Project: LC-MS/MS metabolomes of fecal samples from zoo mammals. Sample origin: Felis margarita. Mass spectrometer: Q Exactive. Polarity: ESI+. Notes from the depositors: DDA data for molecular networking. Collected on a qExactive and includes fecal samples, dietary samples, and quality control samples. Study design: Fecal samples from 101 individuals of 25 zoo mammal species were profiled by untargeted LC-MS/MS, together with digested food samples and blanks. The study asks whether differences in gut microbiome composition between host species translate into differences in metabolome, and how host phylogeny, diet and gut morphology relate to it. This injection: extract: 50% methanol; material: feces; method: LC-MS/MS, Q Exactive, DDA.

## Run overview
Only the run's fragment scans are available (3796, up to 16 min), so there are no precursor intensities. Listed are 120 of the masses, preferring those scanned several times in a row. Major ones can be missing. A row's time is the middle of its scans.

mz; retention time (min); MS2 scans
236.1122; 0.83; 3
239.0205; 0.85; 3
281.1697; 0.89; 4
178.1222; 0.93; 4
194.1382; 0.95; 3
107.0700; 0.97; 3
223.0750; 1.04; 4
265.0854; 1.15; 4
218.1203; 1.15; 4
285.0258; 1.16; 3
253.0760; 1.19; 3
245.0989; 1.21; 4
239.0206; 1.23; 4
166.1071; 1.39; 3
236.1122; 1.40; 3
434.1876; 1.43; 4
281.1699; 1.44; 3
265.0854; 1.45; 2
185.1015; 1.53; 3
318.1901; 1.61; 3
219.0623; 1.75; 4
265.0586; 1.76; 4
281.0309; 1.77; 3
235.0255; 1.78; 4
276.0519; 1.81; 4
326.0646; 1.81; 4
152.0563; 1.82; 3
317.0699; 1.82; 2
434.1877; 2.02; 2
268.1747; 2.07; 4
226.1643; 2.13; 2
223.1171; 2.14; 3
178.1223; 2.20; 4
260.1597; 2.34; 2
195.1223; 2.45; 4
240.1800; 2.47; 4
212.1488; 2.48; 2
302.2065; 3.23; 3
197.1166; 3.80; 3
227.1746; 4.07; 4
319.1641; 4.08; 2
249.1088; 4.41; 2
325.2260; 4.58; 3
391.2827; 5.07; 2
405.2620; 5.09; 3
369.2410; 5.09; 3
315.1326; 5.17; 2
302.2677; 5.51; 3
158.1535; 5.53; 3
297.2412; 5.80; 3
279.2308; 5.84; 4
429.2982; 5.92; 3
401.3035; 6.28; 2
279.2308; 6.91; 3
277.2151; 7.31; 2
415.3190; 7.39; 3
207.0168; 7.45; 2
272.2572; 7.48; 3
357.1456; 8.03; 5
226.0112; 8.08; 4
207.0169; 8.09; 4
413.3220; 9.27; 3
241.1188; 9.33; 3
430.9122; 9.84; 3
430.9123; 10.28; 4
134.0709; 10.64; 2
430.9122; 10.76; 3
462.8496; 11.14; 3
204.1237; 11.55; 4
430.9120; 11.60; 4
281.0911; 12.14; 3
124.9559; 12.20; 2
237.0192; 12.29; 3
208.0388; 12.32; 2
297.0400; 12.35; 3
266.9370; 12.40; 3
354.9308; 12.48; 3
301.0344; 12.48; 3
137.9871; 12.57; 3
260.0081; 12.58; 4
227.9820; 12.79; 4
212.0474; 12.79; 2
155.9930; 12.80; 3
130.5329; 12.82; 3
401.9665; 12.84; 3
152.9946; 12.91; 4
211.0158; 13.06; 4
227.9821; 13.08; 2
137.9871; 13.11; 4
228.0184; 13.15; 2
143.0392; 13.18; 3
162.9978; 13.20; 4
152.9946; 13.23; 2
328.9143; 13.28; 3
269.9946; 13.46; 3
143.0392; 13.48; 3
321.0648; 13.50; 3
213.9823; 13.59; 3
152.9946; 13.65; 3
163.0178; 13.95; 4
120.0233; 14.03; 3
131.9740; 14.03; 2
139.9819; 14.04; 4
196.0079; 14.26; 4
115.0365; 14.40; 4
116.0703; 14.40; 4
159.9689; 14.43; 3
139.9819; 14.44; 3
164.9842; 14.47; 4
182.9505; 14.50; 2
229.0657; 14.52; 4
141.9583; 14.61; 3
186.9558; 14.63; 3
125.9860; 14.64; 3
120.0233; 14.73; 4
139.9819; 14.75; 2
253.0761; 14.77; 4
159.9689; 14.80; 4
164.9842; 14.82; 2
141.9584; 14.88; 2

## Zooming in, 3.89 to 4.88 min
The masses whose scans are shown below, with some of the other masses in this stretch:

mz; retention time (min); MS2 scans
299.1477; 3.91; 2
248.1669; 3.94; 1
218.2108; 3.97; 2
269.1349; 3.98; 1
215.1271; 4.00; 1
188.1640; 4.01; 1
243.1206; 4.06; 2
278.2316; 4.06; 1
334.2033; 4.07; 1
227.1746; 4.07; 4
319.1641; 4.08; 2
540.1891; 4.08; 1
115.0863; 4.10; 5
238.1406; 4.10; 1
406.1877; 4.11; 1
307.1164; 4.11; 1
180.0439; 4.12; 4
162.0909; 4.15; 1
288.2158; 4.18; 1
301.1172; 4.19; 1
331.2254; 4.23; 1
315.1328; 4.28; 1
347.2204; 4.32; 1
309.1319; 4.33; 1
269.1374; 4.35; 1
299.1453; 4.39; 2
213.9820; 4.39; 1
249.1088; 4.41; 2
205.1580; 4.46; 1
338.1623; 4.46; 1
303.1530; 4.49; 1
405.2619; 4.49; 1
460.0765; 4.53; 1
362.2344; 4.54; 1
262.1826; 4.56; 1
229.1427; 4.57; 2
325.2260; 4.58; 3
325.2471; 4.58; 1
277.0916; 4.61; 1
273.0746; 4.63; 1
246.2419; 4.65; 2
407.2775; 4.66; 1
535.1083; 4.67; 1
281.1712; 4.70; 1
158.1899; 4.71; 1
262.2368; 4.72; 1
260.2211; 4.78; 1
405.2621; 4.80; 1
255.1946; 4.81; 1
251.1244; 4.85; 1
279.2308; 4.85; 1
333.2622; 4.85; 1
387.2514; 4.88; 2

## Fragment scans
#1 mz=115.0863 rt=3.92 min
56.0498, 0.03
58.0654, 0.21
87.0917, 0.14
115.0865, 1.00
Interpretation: [M+H]+ of C5H10N2O; best candidate, uncertain: 1,3-Dimethyl-2-imidazolidinone, CN1CCN(C)C1=O. Confidence 0.68.
Peak assignments:
56.0498 C3H6N+ (loss of C2H5NO)
58.0654 C3H8N+ (loss of C2H3NO)
87.0917 C4H11N2+ (loss of CO)
115.0865 precursor
Ranked candidates for C5H10N2O [M+H]+:
1,3-Dimethyl-2-imidazolidinone, CN1CCN(C)C1=O 0.68
1-methylpiperazin-2-one, CN1CCNCC1=O 0.07
other 0.25

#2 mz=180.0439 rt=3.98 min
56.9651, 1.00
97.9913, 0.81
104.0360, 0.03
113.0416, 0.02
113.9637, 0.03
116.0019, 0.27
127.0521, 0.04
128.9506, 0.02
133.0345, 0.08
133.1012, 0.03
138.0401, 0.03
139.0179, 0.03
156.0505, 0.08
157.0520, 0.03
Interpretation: Reads as calcium adduct ion (CaC6H10N3O+). Confidence 0.94.

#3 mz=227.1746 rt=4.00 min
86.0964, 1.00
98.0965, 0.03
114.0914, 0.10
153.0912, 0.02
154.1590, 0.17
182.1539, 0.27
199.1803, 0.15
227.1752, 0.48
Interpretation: Tentatively Cyclo(L-leucyl-leucyl), CC(C)CC1NC(=O)C(CC(C)C)NC1=O or a related isomer (C12H22N2O2, [M+H]+). Confidence 0.51. Class: Carboxylic acids and derivatives.
Peak assignments:
86.0964 C5H12N+
114.0914 C6H12NO+
154.1590 C10H20N+ (loss of C2H3NO2)
182.1539 C11H20NO+ (loss of CH3NO)
199.1803 C11H23N2O+ (loss of CO)
227.1752 precursor

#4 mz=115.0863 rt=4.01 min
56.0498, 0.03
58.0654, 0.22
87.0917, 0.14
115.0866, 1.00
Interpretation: [M+H]+ of C5H10N2O; best candidate, uncertain: 1,3-Dimethyl-2-imidazolidinone, CN1CCN(C)C1=O. Confidence 0.68.
Peak assignments:
56.0498 C3H6N+ (loss of C2H5NO)
58.0654 C3H8N+ (loss of C2H3NO)
87.0917 C4H11N2+ (loss of CO)
115.0866 precursor
Ranked candidates for C5H10N2O [M+H]+:
1,3-Dimethyl-2-imidazolidinone, CN1CCN(C)C1=O 0.68
1-methylpiperazin-2-one, CN1CCNCC1=O 0.07
other 0.25

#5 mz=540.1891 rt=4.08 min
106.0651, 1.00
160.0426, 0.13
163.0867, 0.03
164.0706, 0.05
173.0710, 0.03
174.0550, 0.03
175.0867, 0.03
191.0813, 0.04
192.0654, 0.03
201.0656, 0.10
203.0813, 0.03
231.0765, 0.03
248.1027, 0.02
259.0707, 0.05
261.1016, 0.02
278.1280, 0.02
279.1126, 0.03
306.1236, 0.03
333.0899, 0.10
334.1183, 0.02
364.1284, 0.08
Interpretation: Ion C26H30N5O6S+, likely [M+H]+ of C26H29N5O6S; structure open. Confidence 0.97. Class: Peptidomimetics.
Peak assignments:
106.0651 C7H8N+
160.0426 C6H10NO2S+
164.0706 C9H10NO2+
191.0813 C10H11N2O2+

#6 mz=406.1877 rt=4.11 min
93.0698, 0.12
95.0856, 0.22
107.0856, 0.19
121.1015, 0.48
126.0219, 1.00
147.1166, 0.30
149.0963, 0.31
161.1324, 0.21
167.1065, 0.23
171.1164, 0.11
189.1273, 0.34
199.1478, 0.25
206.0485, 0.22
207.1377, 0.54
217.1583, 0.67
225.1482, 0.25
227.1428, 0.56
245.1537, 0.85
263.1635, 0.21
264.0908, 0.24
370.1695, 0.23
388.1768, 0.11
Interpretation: Ion C18H32NO7S+, likely [M+H]+ of C18H31NO7S; structure open. Confidence 0.72.
Peak assignments:
93.0698 C7H9+
95.0856 C7H11+
107.0856 C8H11+
121.1015 C9H13+
126.0219 C2H8NO3S+
147.1166 C11H15+
149.0963 C10H13O+
161.1324 C12H17+
167.1065 C10H15O2+
171.1164 C13H15+
189.1273 C13H17O+
199.1478 C15H19+
206.0485 C7H12NO4S+
207.1377 C13H19O2+
217.1583 C15H21O+
225.1482 C13H21O3+
227.1428 C16H19O+
245.1537 C16H21O2+
263.1635 C16H23O3+
264.0908 C10H18NO5S+
370.1695 C18H28NO5S+ (loss of 2 H2O)
Ranked candidates for C18H31NO7S [M+H]+:
CCCCCC(O)C=CC1C(O)CC(=O)C1CCC(=O)NCCS(=O)(=O)O 0.10
other 0.90

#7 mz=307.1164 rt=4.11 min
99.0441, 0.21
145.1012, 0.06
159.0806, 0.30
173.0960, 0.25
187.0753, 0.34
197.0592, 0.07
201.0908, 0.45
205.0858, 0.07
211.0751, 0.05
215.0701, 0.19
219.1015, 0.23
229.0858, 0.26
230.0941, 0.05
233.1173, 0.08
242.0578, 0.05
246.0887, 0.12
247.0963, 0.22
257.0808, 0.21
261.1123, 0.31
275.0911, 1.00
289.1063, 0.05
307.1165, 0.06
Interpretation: Ion C16H19O6+, likely [M+H]+ of C16H18O6; structure open. Confidence 0.82.
Peak assignments:
99.0441 C5H7O2+
145.1012 C11H13+
159.0806 C11H11O+
173.0960 C12H13O+
187.0753 C12H11O2+
197.0592 C13H9O2+
201.0908 C13H13O2+
205.0858 C12H13O3+
211.0751 C14H11O2+
215.0701 C13H11O3+ (loss of C3H8O3)
219.1015 C13H15O3+ (loss of C3H4O3)
229.0858 C14H13O3+ (loss of C2H6O3)
233.1173 C14H17O3+ (loss of C2H2O3)
246.0887 C14H14O4+•
247.0963 C14H15O4+ (loss of C2H4O2)
257.0808 C15H13O4+
261.1123 C15H17O4+ (loss of CH2O2)
275.0911 C15H15O5+ (loss of CH4O)
289.1063 C16H17O5+ (loss of H2O)
307.1165 precursor

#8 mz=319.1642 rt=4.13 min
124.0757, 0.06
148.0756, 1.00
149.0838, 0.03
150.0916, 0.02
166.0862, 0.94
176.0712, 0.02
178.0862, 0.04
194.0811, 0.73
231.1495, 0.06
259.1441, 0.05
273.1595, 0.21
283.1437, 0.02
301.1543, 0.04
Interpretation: Ion C17H23N2O4+, likely [M+H]+ of C17H22N2O4; structure open. Confidence 0.95.
Peak assignments:
124.0757 C7H10NO+
148.0756 C9H10NO+
166.0862 C9H12NO2+
194.0811 C10H12NO3+
231.1495 C14H19N2O+ (loss of C3H4O3)
259.1441 C15H19N2O2+ (loss of C2H4O2)
273.1595 C16H21N2O2+ (loss of CH2O2)
301.1543 C17H21N2O3+ (loss of H2O)

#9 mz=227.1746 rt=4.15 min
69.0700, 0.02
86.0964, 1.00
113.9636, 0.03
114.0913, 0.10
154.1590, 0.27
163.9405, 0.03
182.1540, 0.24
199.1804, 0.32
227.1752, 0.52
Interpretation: Tentatively Cyclo(L-leucyl-leucyl), CC(C)CC1NC(=O)C(CC(C)C)NC1=O or a related isomer (C12H22N2O2, [M+H]+). Confidence 0.51.
Peak assignments:
86.0964 C5H12N+
114.0913 C6H12NO+
154.1590 C10H20N+ (loss of C2H3NO2)
182.1540 C11H20NO+ (loss of CH3NO)
199.1804 C11H23N2O+ (loss of CO)
227.1752 precursor

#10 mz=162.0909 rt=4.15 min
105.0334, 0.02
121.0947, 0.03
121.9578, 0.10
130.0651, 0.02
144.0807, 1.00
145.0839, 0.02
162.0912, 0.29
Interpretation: [M+H]+ of C10H11NO, probably Indole-3-ethanol, OCCc1c[nH]c2ccccc12. Confidence 0.71.
Peak assignments:
144.0807 C10H10N+ (loss of H2O)
162.0912 precursor
Ranked candidates for C10H11NO [M+H]+:
Indole-3-ethanol, OCCc1c[nH]c2ccccc12 0.71
other 0.29

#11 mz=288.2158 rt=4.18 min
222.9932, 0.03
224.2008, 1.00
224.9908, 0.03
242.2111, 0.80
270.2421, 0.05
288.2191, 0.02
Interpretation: The ion is C15H30NO4+. Confidence 1.00. Class: Carboxylic acids and derivatives.
Peak assignments:
224.2008 C14H26NO+ (loss of CH2O2 + H2O)
242.2111 C14H28NO2+ (loss of CH2O2)
288.2191 precursor

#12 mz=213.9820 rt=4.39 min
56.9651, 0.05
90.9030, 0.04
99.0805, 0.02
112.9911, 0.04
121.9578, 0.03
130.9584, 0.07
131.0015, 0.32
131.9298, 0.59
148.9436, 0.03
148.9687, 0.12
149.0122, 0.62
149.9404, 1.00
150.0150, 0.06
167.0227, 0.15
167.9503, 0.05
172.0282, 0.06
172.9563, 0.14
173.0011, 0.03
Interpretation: Reads as inorganic or metal-containing ion. Confidence 0.80.

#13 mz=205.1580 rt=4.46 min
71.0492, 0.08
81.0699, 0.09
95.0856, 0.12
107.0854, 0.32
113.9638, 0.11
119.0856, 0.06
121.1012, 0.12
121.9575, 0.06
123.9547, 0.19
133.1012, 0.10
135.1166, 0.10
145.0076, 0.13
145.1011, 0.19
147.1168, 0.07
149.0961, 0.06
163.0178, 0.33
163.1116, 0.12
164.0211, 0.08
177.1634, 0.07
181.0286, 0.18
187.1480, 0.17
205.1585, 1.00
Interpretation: The ion is C14H21O+. Confidence 0.99.
Peak assignments:
71.0492 C4H7O+
81.0699 C6H9+
95.0856 C7H11+
107.0854 C8H11+ (loss of C6H10O)
119.0856 C9H11+ (loss of C5H10O)
121.1012 C9H13+ (loss of C5H8O)
133.1012 C10H13+ (loss of C4H8O)
135.1166 C10H15+ (loss of C4H6O)
145.1011 C11H13+ (loss of C3H8O)
147.1168 C11H15+ (loss of C3H6O)
149.0961 C10H13O+ (loss of C4H8)
163.1116 C11H15O+ (loss of C3H6)
177.1634 C13H21+ (loss of CO)
187.1480 C14H19+ (loss of H2O)
205.1585 precursor

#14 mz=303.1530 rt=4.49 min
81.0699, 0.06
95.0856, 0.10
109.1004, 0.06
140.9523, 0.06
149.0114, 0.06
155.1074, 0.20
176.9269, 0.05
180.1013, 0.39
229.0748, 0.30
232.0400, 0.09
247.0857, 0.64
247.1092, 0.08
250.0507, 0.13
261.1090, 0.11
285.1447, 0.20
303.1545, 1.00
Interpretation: Mass differences fit H2O to 285.1447. Low-mass fragments fit 95.0856 C7H11+, 81.0699 C6H9+.

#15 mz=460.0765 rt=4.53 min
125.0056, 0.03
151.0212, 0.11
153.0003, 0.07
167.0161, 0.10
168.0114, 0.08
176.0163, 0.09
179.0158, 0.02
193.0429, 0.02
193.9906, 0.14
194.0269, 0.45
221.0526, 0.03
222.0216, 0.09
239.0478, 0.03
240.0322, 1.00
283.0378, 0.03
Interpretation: Formula candidates: C13H23N3O11PS+, score 0.82. Top candidate: [M+H]+ of C13H22N3O11PS. Under C13H23N3O11PS+: peaks explained: 194.0269 C9H8NO2S+, 176.0163 C9H6NOS+, 168.0114 C7H6NO2S+, 167.0161 C8H7O2S+, 153.0003 C7H5O2S+, 151.0212 C8H7OS+.

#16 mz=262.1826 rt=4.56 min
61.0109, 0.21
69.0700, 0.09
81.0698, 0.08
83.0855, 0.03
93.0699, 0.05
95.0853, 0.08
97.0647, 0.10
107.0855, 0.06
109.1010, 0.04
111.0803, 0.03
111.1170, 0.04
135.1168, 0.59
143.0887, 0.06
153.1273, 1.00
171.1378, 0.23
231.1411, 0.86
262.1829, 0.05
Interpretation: Formula candidates: C13H28NO2S+, score 0.89. Top candidate: [M+H]+ of C13H27NO2S. Under C13H28NO2S+: fragment formulas: 231.1411 C12H23O2S+, 171.1378 C10H19O2+, 153.1273 C10H17O+, 143.0887 C8H15S+, 135.1168 C10H15+, 111.1170 C8H15+, 107.0855 C8H11+, 97.0647 C6H9O+, 95.0853 C7H11+, 93.0699 C7H9+, 81.0698 C6H9+, 69.0700 C5H9+, 61.0109 C2H5S+. Mass differences fit CH5N to 231.1411.

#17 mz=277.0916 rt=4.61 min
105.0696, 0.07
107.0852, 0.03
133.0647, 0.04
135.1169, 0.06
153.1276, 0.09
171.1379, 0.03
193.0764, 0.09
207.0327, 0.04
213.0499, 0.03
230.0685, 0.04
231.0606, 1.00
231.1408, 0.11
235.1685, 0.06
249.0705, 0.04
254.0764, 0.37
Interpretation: Unassigned.

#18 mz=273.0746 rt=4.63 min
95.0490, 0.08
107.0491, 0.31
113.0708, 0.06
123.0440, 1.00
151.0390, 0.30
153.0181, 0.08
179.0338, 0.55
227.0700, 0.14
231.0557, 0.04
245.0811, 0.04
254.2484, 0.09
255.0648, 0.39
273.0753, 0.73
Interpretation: [M+H]+ of C15H12O5; best candidate, uncertain: BIDD:ER0071, O=C1c2c(O)cc(O)cc2OCC1c1ccc(O)cc1. Confidence 0.52. Class: Isoflavonoids.
Peak assignments:
95.0490 C6H7O+
107.0491 C7H7O+
123.0440 C7H7O2+
151.0390 C8H7O3+
153.0181 C7H5O4+
179.0338 C9H7O4+ (loss of C6H6O)
227.0700 C14H11O3+ (loss of CH2O2)
255.0648 C15H11O4+ (loss of H2O)
273.0753 precursor
Ranked candidates for C15H12O5 [M+H]+:
BIDD:ER0071, O=C1c2c(O)cc(O)cc2OCC1c1ccc(O)cc1 0.52
6-Hydroxydihydrodaidzein, O=C1c2cc(O)c(O)cc2OCC1c1ccc(O)cc1 0.18
8-Hydroxydihydrodaidzein, O=C1c2ccc(O)c(O)c2OCC1c1ccc(O)cc1 0.05
7,8-dihydroxy-3-(4-hydroxyphenyl)-3,4-dihydrochromen-2-one, O=C1Oc2c(ccc(O)c2O)CC1c1ccc(O)cc1 0.04
other 0.21

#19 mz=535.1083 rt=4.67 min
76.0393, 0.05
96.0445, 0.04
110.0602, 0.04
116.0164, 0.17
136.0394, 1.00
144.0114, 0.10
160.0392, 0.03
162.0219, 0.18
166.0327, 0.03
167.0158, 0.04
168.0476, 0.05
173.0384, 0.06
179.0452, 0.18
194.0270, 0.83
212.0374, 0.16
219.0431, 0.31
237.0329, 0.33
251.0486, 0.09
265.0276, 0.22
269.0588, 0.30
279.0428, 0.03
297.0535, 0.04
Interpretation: Formula candidates: C26H23N4O5S2+, score 0.18.

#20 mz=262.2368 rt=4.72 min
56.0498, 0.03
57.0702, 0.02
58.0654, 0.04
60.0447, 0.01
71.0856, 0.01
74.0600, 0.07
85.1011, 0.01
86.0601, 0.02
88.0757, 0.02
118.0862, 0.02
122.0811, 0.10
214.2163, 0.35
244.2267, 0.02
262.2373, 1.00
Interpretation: Tentatively N,N-bis(2-hydroxyethyl)decan-1-amine oxide, CCCCCCCCCC[N+]([O-])(CCO)CCO or a related isomer (C14H31NO3, [M+H]+). Confidence 0.65.
Peak assignments:
56.0498 C3H6N+
57.0702 C4H9+
58.0654 C3H8N+
74.0600 C3H8NO+
86.0601 C4H8NO+
88.0757 C4H10NO+
118.0862 C5H12NO2+
122.0811 C4H12NO3+
214.2163 C13H28NO+ (loss of CH4O2)
244.2267 C14H30NO2+ (loss of H2O)
262.2373 precursor

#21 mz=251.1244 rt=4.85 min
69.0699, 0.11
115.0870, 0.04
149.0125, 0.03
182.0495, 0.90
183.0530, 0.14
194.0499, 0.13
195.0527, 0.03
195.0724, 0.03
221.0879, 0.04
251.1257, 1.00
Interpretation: The ion is C12H20NaO4+. This scan alone may not settle the call.

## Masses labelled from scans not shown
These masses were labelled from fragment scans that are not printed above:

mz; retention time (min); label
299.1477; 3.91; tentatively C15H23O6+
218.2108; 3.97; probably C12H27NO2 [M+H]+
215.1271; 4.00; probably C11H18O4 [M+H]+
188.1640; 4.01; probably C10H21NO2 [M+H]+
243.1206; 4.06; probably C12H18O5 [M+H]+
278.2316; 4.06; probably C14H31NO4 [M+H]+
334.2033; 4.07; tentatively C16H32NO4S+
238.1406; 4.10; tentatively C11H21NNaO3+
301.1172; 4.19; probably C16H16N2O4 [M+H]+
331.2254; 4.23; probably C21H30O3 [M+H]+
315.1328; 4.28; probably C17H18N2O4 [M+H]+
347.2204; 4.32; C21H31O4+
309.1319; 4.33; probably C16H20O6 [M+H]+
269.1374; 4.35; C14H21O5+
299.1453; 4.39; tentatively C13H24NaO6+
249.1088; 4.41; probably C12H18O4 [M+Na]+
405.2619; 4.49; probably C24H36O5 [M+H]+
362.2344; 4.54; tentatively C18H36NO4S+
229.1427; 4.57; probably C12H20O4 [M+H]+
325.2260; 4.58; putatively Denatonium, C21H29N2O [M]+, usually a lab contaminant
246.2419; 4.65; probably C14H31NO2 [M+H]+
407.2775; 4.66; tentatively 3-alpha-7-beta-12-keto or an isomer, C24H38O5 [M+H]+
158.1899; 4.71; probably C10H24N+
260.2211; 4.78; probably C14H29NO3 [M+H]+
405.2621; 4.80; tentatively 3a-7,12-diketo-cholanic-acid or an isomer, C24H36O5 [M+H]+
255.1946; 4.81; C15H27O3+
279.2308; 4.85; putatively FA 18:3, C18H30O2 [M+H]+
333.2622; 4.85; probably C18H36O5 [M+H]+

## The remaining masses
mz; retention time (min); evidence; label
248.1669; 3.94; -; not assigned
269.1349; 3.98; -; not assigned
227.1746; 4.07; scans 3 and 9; tentatively Cyclo(L-leucyl-leucyl) or an isomer, C12H22N2O2 [M+H]+
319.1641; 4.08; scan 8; probably C17H22N2O4 [M+H]+
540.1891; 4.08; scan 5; probably C26H29N5O6S [M+H]+
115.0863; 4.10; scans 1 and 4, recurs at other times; tentatively 1,3-Dimethyl-2-imidazolidinone, C5H10N2O [M+H]+ (perhaps background, or a peak's tail)
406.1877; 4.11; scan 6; probably C18H31NO7S [M+H]+
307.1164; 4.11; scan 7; probably C16H18O6 [M+H]+
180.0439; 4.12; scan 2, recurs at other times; probably a calcium adduct ion (perhaps background, or a peak's tail)
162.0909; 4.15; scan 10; likely Indole-3-ethanol, C10H11NO [M+H]+
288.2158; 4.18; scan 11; C15H30NO4+
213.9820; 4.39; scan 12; probably an inorganic or metal-containing ion
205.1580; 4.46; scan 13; C14H21O+
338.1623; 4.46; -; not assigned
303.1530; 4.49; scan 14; not assigned
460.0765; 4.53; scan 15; not assigned
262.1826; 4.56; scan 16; not assigned
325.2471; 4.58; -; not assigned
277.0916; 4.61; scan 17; not assigned
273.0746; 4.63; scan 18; tentatively BIDD:ER0071, C15H12O5 [M+H]+
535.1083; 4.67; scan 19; not assigned
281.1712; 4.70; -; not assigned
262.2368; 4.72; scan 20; tentatively N,N-bis(2-hydroxyethyl)decan-1-amine oxide or an isomer, C14H31NO3 [M+H]+, usually a lab contaminant
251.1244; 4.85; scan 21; probably C12H20NaO4+
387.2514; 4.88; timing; probably [M+H-H2O]+ of the molecule that gives 405.2621 (tentatively 3a-7,12-diketo-cholanic-acid or an isomer)

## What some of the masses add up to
- At 4.80 min, 2 masses probably come from one molecule, tentatively 3a-7,12-diketo-cholanic-acid or an isomer (C24H36O5): 405.2621 [M+H]+ and 387.2514 [M+H-H2O]+.